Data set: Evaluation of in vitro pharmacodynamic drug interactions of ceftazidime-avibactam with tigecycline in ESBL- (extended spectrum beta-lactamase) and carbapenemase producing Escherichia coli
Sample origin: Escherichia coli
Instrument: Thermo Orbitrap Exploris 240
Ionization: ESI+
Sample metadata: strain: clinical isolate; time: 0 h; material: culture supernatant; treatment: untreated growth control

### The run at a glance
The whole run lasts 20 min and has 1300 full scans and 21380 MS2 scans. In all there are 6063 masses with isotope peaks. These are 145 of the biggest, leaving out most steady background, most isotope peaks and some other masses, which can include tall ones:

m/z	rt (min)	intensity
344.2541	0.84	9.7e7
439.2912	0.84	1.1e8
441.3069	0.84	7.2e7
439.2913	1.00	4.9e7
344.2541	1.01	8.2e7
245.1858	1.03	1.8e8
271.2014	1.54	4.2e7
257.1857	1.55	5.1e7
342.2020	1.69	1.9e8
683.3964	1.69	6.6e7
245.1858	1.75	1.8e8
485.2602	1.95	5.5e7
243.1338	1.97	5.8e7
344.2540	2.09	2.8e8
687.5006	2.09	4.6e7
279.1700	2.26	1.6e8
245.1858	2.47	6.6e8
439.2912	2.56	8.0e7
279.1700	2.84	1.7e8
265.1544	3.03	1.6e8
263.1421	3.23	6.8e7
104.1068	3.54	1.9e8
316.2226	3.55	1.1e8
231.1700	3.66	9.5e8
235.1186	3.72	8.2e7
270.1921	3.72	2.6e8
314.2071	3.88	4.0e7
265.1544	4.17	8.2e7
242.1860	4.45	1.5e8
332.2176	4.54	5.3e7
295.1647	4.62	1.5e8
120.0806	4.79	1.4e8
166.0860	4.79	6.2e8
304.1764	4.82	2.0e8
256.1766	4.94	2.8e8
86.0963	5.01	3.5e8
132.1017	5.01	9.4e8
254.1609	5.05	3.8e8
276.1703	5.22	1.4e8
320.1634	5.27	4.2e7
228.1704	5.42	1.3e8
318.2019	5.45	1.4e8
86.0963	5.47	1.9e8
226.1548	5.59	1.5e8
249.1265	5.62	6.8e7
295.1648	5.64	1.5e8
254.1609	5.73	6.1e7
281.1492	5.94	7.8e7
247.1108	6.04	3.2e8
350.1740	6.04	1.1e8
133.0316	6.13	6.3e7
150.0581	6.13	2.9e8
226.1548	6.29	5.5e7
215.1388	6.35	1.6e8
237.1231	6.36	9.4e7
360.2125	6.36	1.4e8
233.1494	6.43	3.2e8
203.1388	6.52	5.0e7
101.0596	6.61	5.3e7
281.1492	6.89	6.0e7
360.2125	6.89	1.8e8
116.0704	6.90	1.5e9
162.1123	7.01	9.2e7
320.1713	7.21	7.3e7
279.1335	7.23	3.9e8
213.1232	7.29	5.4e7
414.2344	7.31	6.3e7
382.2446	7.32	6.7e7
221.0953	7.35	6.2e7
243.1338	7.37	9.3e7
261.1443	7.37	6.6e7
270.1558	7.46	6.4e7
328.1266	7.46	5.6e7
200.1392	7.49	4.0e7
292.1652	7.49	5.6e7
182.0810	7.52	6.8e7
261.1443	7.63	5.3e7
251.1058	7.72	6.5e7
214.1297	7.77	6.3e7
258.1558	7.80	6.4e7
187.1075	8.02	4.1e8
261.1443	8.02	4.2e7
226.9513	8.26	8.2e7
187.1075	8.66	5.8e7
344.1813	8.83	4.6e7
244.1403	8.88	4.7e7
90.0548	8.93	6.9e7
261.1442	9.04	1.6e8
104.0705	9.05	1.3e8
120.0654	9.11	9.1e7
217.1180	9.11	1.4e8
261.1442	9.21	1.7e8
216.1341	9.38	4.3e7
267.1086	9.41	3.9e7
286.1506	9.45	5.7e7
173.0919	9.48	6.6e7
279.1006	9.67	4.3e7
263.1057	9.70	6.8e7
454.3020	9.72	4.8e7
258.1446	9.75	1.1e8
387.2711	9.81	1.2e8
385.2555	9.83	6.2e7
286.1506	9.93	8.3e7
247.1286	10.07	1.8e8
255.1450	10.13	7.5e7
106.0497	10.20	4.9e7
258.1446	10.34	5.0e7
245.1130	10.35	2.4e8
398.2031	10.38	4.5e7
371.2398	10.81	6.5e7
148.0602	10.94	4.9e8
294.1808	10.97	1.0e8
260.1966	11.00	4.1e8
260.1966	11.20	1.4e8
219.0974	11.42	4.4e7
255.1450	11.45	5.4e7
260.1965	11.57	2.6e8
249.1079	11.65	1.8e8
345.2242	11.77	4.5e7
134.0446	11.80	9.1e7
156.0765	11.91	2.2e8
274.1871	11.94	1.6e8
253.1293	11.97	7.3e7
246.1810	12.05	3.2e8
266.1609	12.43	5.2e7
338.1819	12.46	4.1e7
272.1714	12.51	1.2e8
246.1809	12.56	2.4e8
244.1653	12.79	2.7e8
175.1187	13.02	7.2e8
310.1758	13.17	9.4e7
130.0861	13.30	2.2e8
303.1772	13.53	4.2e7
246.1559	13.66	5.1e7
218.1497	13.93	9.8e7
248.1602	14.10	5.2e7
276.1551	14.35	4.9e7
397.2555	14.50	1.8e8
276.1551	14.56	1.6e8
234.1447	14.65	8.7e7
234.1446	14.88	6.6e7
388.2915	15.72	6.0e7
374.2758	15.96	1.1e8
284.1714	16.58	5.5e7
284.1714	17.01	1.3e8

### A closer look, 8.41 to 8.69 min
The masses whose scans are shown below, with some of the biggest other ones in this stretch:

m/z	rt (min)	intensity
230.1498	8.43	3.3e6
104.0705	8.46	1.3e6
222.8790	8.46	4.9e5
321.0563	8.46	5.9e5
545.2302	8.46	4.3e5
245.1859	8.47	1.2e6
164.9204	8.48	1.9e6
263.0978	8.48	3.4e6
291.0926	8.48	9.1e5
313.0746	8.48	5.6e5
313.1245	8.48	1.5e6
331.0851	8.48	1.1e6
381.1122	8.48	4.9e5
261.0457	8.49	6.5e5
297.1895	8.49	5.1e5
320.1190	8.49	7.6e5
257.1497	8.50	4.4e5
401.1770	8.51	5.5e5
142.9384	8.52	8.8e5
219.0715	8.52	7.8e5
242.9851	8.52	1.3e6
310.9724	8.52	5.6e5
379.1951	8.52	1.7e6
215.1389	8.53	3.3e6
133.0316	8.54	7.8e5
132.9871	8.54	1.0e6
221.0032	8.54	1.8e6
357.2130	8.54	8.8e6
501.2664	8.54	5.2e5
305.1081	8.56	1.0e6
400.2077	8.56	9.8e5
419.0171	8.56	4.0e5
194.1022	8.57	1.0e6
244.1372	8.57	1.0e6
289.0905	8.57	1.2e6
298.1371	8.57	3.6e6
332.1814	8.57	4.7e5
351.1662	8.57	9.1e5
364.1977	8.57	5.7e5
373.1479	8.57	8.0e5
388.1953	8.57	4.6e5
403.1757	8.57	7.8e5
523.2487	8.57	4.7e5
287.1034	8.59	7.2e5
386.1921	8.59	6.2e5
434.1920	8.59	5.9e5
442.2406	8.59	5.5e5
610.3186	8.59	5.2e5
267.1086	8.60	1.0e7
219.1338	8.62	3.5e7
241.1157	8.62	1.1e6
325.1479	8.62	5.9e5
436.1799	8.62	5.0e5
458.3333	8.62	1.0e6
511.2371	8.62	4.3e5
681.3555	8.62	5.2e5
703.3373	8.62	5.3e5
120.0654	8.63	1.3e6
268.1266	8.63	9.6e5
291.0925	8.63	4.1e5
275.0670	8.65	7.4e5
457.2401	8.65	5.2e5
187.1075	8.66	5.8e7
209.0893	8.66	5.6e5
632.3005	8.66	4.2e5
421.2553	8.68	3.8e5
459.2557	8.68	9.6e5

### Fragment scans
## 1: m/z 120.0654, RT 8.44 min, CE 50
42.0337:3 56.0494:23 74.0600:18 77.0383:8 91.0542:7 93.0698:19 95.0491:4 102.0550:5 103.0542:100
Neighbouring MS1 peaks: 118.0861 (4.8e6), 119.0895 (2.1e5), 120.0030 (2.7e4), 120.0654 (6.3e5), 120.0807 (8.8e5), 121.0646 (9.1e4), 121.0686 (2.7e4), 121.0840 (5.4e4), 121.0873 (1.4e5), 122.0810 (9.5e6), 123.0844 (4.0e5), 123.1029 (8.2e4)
Ion formula C4H10NO3+; adduct and structure open. The spectrum may be mixed.

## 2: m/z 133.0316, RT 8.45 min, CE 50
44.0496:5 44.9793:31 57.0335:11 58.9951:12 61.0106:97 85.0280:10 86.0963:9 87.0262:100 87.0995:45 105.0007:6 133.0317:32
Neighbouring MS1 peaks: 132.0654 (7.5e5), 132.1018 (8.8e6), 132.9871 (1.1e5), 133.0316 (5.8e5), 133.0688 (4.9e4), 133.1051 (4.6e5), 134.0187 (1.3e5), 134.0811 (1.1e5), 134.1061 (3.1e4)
Mass differences fit CH2O2 to 87.0262. Likely formula C5H8O2S ([M+H]+, ion C5H9O2S+). The spectrum may be mixed.
Candidates for C5H8O2S [M+H]+, with the chance of each:
- 3-methylsulfanyloxolan-2-one, CSC1CCOC1=O: 0.19
- none of these: 0.81

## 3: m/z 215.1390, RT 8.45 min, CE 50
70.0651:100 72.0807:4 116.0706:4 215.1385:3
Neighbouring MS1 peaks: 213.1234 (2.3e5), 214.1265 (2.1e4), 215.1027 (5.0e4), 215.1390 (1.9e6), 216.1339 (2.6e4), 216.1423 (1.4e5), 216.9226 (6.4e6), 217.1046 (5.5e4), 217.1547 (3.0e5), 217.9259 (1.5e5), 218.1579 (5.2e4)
Likely H-Pro-Val-OH, CC(C)C(NC(=O)C1CCCN1)C(=O)O or a close isomer (C10H18N2O3, [M+H]+). Likely class: Carboxylic acids and derivatives.

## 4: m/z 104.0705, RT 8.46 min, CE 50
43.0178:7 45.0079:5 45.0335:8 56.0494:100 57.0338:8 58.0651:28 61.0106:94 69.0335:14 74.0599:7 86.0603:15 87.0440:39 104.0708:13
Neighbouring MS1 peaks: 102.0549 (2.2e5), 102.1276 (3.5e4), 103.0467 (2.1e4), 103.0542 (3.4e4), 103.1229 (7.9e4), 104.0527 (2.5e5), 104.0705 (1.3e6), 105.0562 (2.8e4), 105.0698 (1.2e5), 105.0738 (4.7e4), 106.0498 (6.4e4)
Mass differences fit NH3 to 87.0440, H2O to 86.0603, H2O + NH3 to 69.0335, CH2O2 to 58.0651. Likely formula C4H9NO2 ([M+H]+, ion C4H10NO2+).
Candidates for C4H9NO2 [M+H]+, with the chance of each:
- (3-aminooxetan-3-yl)methanol, NC1(CO)COC1: 0.11
- none of these: 0.89

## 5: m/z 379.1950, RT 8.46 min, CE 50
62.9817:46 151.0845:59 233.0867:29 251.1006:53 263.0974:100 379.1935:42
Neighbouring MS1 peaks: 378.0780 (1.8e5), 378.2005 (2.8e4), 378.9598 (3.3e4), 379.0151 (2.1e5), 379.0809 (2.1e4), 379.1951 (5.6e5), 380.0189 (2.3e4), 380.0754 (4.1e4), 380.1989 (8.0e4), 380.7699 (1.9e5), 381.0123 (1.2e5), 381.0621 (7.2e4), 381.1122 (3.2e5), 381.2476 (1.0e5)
Best ion formula, uncertain: C16H28N4NaO5+. This scan alone may not settle the call.

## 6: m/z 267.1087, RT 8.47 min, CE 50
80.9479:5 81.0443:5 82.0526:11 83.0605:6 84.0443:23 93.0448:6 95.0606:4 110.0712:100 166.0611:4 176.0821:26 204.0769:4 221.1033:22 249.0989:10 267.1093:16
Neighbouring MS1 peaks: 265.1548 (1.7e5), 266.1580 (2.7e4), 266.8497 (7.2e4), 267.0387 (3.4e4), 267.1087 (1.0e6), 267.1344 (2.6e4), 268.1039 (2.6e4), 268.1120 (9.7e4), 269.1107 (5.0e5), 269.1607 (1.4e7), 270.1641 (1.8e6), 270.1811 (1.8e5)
Mass differences fit CH2O2 to 221.1033. Tentatively O=C1CCC(C(=O)NC(Cc2cnc[nH]2)C(=O)O)N1 or a related isomer (C11H14N4O4, [M+H]+). Likely class: Carboxylic acids and derivatives.
Candidates for C11H14N4O4 [M+H]+, with the chance of each:
- O=C1CCC(C(=O)NC(Cc2cnc[nH]2)C(=O)O)N1: 0.36
- none of these: 0.64

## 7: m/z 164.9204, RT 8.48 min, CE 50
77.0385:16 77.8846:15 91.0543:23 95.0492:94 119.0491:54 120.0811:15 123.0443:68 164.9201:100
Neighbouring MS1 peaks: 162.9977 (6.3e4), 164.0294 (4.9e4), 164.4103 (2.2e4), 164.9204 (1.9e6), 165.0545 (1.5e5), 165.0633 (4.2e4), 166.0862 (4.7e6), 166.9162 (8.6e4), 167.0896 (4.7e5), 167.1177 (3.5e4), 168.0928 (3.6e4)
No confident formula. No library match.

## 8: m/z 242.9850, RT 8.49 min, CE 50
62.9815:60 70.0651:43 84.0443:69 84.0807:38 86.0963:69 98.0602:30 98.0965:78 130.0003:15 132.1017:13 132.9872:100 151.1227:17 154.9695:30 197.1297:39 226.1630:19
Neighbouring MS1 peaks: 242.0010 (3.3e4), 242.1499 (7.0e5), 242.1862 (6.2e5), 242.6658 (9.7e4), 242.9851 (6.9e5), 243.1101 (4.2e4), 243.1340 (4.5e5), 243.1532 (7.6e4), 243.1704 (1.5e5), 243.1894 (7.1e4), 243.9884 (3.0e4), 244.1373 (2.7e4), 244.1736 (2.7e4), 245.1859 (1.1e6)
No confident formula. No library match. The spectrum may be mixed.

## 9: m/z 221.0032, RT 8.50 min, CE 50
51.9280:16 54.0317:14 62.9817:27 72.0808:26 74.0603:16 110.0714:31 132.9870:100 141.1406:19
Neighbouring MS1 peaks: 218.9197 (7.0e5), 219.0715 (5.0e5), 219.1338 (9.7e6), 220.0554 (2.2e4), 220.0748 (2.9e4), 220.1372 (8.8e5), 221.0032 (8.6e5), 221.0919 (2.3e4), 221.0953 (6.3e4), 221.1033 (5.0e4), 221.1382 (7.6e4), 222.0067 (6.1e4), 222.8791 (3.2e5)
No confident formula. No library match.

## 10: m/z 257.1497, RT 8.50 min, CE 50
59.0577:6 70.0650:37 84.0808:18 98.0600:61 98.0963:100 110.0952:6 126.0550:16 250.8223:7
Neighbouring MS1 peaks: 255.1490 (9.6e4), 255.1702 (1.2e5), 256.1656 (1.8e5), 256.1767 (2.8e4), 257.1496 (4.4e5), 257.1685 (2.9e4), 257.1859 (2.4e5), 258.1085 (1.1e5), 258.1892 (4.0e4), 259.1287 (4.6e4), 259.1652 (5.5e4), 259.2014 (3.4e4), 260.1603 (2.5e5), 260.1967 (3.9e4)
Likely formula C12H20N2O4 ([M+H]+, ion C12H21N2O4+). Likely class: Carboxylic acids and derivatives.
Candidates for C12H20N2O4 [M+H]+, with the chance of each:
- CCC(C)C(NC(=O)CN1CCCC1=O)C(=O)O: 0.10
- CC(C)CC(NC(=O)C1CCCN1C=O)C(=O)O (in silico): 0.06
- CCC(C)C(NC(=O)C1CCCN1C=O)C(=O)O (in silico): 0.05
- CC(C)CC(NC(=O)CN1CCCC1=O)C(=O)O: 0.03
- none of these: 0.76

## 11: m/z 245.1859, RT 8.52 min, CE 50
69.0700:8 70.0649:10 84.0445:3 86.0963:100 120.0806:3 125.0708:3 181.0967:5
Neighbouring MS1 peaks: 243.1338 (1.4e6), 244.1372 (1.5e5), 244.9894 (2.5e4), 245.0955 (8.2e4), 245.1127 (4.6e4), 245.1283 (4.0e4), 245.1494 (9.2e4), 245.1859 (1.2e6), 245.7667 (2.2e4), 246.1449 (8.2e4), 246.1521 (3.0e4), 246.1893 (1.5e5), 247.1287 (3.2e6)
Tentatively H-Leu-Ile-OH, CCC(C)C(NC(=O)C(N)CC(C)C)C(=O)O or a related isomer (C12H24N2O3, [M+H]+).

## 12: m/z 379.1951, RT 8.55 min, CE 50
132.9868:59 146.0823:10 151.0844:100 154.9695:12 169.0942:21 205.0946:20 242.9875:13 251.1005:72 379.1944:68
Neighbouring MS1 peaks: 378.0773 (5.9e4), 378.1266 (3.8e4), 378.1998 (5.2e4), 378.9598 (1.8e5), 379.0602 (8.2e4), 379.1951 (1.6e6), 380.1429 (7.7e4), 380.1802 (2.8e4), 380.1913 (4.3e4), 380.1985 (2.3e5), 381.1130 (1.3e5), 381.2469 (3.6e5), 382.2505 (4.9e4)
Best ion formula, uncertain: C16H28N4NaO5+.
Candidates for C16H28N4O5 [M+Na]+, with the chance of each:
- PyroGlu-Val-Lys, CC(C)C(NC(=O)C1CCC(=O)N1)C(=O)NC(CCCCN)C(=O)O: 0.21
- none of these: 0.79

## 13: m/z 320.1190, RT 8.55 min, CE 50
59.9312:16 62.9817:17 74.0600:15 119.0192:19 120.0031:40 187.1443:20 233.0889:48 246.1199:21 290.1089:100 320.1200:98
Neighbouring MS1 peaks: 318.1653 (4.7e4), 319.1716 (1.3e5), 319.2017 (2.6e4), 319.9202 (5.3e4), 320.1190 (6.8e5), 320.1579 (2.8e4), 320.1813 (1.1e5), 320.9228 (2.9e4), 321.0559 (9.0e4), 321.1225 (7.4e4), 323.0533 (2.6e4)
Mass differences fit CH2O to 290.1089, C2H2O3 to 246.1199. Small ions: 74.0600 C3H8NO+. No confident formula. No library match.

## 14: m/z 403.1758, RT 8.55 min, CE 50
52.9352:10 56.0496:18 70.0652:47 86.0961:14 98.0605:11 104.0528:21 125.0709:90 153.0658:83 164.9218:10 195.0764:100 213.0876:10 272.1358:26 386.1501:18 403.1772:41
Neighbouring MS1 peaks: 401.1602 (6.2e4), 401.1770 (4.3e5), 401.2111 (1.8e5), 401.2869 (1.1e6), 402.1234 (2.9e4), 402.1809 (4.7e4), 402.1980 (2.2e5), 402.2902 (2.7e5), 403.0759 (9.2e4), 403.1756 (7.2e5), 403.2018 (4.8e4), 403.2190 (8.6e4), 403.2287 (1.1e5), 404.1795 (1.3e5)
Mass differences fit NH3 to 386.1501. Small ions: 153.0658 C7H9N2O2+, 125.0709 C6H9N2O+, 86.0961 C5H12N+, 70.0652 C4H8N+, 56.0496 C3H6N+. Formula candidates: C23H23N4O3+ 0.61; C15H27N6O5S+ 0.39. Top candidate: [M+H]+ of C23H22N4O3. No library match.

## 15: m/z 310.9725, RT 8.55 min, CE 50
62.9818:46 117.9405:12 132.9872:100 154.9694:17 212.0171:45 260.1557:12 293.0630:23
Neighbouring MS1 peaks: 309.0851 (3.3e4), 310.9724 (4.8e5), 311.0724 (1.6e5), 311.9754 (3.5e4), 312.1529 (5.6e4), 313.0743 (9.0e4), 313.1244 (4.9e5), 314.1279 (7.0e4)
Likely inorganic or metal-containing ion.

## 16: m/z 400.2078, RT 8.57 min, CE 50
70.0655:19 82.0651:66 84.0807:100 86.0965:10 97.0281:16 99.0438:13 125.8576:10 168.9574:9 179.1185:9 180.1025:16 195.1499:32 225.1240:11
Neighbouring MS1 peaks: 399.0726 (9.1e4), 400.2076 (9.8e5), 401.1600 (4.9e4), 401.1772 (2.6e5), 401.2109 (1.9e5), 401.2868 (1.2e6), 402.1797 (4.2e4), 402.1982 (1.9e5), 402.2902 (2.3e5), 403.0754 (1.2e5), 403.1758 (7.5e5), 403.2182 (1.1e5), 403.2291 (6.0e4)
Small ions: 99.0438 C5H7O2+, 97.0281 C5H5O2+, 84.0807 C5H10N+, 82.0651 C5H8N+, 70.0655 C4H8N+. No confident formula. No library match.

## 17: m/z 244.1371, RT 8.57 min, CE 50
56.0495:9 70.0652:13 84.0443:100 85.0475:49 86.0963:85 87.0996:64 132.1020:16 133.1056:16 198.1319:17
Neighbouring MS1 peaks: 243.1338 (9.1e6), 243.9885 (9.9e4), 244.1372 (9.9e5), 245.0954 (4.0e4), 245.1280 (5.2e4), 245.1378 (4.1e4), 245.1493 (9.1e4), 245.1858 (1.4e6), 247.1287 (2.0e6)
Mass differences fit CH2O2 to 198.1319. Likely formula C11H18N2O4 ([M+H]+, ion C11H19N2O4+). What was isolated is the M+1 isotope of that ion.

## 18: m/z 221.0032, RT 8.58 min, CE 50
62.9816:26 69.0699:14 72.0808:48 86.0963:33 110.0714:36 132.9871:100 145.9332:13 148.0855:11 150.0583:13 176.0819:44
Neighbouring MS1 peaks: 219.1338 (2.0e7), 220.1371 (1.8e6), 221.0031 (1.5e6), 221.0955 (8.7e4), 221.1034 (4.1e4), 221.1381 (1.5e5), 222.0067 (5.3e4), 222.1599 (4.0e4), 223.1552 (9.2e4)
No confident formula. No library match.

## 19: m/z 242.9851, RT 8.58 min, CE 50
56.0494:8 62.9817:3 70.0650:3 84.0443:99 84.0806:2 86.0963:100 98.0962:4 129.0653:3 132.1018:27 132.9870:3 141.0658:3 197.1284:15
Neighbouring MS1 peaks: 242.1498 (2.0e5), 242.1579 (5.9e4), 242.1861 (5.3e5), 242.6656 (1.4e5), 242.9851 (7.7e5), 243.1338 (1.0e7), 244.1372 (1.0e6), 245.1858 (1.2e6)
No confident formula. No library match. The spectrum may be mixed.

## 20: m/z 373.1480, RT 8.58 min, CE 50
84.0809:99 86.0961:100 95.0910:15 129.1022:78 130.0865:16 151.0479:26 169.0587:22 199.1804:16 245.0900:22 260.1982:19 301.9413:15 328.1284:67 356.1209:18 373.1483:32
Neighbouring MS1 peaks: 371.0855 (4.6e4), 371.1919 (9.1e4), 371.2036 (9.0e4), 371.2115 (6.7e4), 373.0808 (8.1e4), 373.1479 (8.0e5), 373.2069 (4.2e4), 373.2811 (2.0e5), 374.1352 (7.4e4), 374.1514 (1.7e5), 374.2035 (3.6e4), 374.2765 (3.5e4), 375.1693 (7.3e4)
Mass differences fit NH3 to 356.1209. Best ion formula, uncertain: C16H22N4NaO5+.

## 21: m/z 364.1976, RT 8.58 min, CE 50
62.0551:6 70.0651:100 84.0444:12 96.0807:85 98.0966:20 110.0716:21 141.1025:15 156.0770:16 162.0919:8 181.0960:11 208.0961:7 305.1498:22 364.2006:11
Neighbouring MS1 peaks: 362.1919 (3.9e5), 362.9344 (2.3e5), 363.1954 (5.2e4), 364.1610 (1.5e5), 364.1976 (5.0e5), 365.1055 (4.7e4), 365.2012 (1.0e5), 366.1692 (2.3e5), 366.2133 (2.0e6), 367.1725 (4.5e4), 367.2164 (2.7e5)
Likely formula C17H25N5O4 ([M+H]+, ion C17H26N5O4+). Likely class: Carboxylic acids and derivatives.

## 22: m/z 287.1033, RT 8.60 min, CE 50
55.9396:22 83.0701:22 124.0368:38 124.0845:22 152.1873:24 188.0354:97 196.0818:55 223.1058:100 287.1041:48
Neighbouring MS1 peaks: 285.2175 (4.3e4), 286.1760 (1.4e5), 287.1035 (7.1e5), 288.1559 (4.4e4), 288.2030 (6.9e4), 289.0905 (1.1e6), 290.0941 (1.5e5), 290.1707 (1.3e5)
Likely formula C10H20N2O4S ([M+Na]+, ion C10H20N2NaO4S+). Likely class: Carboxylic acids and derivatives.
Candidates for C10H20N2O4S [M+Na]+, with the chance of each:
- CC(C)C(N)C(=O)NC(CC[S+](C)[O-])C(=O)O: 0.28
- CC(C)C(NC(=O)C(N)CCS(C)=O)C(=O)O (in silico): 0.07
- none of these: 0.65

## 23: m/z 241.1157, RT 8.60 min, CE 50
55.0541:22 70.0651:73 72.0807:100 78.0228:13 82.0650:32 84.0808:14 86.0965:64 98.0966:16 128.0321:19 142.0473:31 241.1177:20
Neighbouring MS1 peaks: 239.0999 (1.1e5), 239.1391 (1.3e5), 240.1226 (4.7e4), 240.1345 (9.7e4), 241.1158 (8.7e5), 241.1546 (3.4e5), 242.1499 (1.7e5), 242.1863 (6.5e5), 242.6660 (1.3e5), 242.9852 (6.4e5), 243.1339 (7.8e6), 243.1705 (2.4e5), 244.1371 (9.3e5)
Likely formula C9H18N2O4 ([M+Na]+, ion C9H18N2NaO4+). Likely class: Carboxylic acids and derivatives.

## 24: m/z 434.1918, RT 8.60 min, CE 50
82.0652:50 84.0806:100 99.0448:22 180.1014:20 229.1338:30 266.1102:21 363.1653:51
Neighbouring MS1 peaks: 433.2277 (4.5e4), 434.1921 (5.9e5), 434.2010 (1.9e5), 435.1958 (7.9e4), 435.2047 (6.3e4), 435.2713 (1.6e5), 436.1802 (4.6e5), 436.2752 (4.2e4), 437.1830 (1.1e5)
Small ions: 84.0806 C5H10N+, 82.0652 C5H8N+. No confident formula. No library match.

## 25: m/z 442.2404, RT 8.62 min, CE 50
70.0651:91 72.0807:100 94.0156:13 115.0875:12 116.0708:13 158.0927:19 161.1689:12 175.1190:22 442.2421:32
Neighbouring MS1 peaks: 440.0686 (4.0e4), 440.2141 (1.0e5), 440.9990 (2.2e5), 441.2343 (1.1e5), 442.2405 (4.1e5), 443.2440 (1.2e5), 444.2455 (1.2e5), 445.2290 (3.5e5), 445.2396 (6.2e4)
Small ions: 158.0927 C6H12N3O2+, 116.0708 C5H10NO2+, 72.0807 C4H10N+, 70.0651 C4H8N+. No confident formula. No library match.

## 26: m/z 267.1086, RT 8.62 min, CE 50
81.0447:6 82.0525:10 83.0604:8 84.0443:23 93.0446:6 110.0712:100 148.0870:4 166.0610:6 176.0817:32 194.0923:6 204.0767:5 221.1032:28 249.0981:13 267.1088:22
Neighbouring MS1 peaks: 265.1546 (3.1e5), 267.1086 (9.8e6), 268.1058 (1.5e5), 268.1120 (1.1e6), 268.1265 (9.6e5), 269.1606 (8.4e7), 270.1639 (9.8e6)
Mass differences fit H2O to 249.0981, CH2O2 to 221.1032. Tentatively O=C1CCC(C(=O)NC(Cc2cnc[nH]2)C(=O)O)N1 or a related isomer (C11H14N4O4, [M+H]+). Likely class: Carboxylic acids and derivatives.
Candidates for C11H14N4O4 [M+H]+, with the chance of each:
- O=C1CCC(C(=O)NC(Cc2cnc[nH]2)C(=O)O)N1: 0.36
- none of these: 0.64

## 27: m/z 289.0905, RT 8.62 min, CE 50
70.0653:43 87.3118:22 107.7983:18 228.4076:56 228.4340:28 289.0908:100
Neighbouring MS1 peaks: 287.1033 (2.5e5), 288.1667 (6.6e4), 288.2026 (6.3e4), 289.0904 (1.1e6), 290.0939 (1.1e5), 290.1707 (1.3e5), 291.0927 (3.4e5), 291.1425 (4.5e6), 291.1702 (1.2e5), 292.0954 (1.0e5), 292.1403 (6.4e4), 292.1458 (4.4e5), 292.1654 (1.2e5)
Appears at about the same time as scan 6, and together they fit one molecule, C11H14N4O4, as [M+H]+ there and [M+Na]+ here. So this ion is probably C11H14N4NaO4+.

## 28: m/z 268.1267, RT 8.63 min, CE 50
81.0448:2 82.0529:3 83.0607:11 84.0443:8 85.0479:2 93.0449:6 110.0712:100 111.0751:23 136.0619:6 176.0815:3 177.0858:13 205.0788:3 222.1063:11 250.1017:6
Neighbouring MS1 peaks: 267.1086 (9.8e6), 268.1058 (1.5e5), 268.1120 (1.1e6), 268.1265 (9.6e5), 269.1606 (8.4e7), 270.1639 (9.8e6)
Likely formula C10H19N3O4 ([M+Na]+, ion C10H19N3NaO4+). This ion alone may not settle the call.

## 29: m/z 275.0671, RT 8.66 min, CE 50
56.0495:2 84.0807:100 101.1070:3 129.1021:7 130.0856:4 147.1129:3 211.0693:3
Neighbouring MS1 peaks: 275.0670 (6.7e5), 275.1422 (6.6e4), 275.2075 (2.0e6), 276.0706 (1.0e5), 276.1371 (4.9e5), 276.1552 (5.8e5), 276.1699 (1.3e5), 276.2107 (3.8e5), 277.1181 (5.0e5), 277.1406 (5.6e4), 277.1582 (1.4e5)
Likely formula C8H16N2O5S ([M+Na]+, ion C8H16N2NaO5S+). Likely class: Carboxylic acids and derivatives. This ion alone may not settle the call.

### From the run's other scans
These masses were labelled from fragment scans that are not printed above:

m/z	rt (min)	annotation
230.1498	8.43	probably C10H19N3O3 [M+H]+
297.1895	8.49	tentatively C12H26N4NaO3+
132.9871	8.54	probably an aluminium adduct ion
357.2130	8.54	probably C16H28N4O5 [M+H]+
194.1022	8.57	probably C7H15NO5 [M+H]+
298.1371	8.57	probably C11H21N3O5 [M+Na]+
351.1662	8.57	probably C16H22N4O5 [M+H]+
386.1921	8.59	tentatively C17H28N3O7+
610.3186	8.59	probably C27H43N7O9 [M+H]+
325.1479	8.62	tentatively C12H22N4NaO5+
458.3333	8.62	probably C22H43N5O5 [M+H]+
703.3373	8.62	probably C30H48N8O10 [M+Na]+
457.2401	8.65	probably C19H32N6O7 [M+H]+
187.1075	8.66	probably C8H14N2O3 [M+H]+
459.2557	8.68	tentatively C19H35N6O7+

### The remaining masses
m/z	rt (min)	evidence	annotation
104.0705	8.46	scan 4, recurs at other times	probably C4H9NO2 [M+H]+ (perhaps background, or a peak's tail)
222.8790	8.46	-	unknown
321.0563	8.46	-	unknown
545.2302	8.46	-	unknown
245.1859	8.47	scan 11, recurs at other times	tentatively H-Leu-Ile-OH or an isomer, C12H24N2O3 [M+H]+ (perhaps background, or a peak's tail)
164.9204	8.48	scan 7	unknown
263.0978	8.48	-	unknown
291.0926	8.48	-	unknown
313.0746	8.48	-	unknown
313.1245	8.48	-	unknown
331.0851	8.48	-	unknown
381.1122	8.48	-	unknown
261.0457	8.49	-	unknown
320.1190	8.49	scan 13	unknown
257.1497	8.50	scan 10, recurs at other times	probably C12H20N2O4 [M+H]+ (perhaps background, or a peak's tail)
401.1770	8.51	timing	probably [M+2Na-H]+ of the molecule that gives 357.2130 (C16H28N4O5)
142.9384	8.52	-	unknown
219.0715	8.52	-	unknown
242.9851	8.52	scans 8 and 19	unknown
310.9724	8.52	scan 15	probably an inorganic or metal-containing ion
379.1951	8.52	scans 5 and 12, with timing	probably [M+Na]+ of the molecule that gives 357.2130 (C16H28N4O5)
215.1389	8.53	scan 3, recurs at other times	likely H-Pro-Val-OH or an isomer, C10H18N2O3 [M+H]+ (perhaps background, or a peak's tail)
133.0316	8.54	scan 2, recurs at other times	probably C5H8O2S [M+H]+ (the spectrum may be mixed) (perhaps background, or a peak's tail)
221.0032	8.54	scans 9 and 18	unknown
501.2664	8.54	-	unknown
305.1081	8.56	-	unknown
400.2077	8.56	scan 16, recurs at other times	unknown (perhaps background, or a peak's tail)
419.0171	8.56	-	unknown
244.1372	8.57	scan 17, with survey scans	probably an isotope peak of 243.1338
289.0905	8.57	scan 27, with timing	probably [M+Na]+ of the molecule that gives 267.1086 (tentatively O=C1CCC(C(=O)NC(Cc2cnc[nH]2)C(=O)O)N1 or an isomer)
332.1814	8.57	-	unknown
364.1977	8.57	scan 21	probably C17H25N5O4 [M+H]+
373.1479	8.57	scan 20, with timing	probably [M+Na]+ of the molecule that gives 351.1662 (C16H22N4O5)
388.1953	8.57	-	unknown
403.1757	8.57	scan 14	unknown
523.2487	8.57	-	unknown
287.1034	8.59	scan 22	probably C10H20N2O4S [M+Na]+
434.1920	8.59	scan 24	unknown
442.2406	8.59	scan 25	unknown
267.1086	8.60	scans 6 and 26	tentatively O=C1CCC(C(=O)NC(Cc2cnc[nH]2)C(=O)O)N1 or an isomer, C11H14N4O4 [M+H]+
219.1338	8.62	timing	probably [M+H]+ of the molecule that gives 241.1157 (C9H18N2O4)
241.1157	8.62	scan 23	probably C9H18N2O4 [M+Na]+
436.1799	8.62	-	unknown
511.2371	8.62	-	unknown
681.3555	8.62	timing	probably [M+H]+ of the molecule that gives 703.3373 (C30H48N8O10)
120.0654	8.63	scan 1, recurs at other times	probably C4H10NO3+ (the spectrum may be mixed) (perhaps background, or a peak's tail)
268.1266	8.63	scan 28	probably C10H19N3O4 [M+Na]+
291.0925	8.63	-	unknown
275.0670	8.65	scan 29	probably C8H16N2O5S [M+Na]+
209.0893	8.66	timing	probably [M+Na]+ of the molecule that gives 187.1075 (C8H14N2O3)
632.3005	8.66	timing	probably [M+Na]+ of the molecule that gives 610.3186 (C27H43N7O9)
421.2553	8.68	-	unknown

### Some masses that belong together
- At 8.54 min, 3 masses probably come from one molecule, C16H28N4O5: 357.2130 [M+H]+, 379.1951 [M+Na]+ and 401.1770 [M+2Na-H]+.
- At 8.57 min, 2 masses probably come from one molecule, C16H22N4O5: 351.1662 [M+H]+ and 373.1479 [M+Na]+.
- At 8.59 min, 2 masses probably come from one molecule, C27H43N7O9: 610.3186 [M+H]+ and 632.3005 [M+Na]+.
- At 8.60 min, 2 masses probably come from one molecule, tentatively O=C1CCC(C(=O)NC(Cc2cnc[nH]2)C(=O)O)N1 or an isomer (C11H14N4O4): 267.1086 [M+H]+ and 289.0905 [M+Na]+.
- At 8.62 min, 2 masses probably come from one molecule, C9H18N2O4: 241.1157 [M+Na]+ and 219.1338 [M+H]+.
- At 8.62 min, 2 masses probably come from one molecule, C30H48N8O10: 703.3373 [M+Na]+ and 681.3555 [M+H]+.
- At 8.66 min, 2 masses probably come from one molecule, C8H14N2O3: 187.1075 [M+H]+ and 209.0893 [M+Na]+.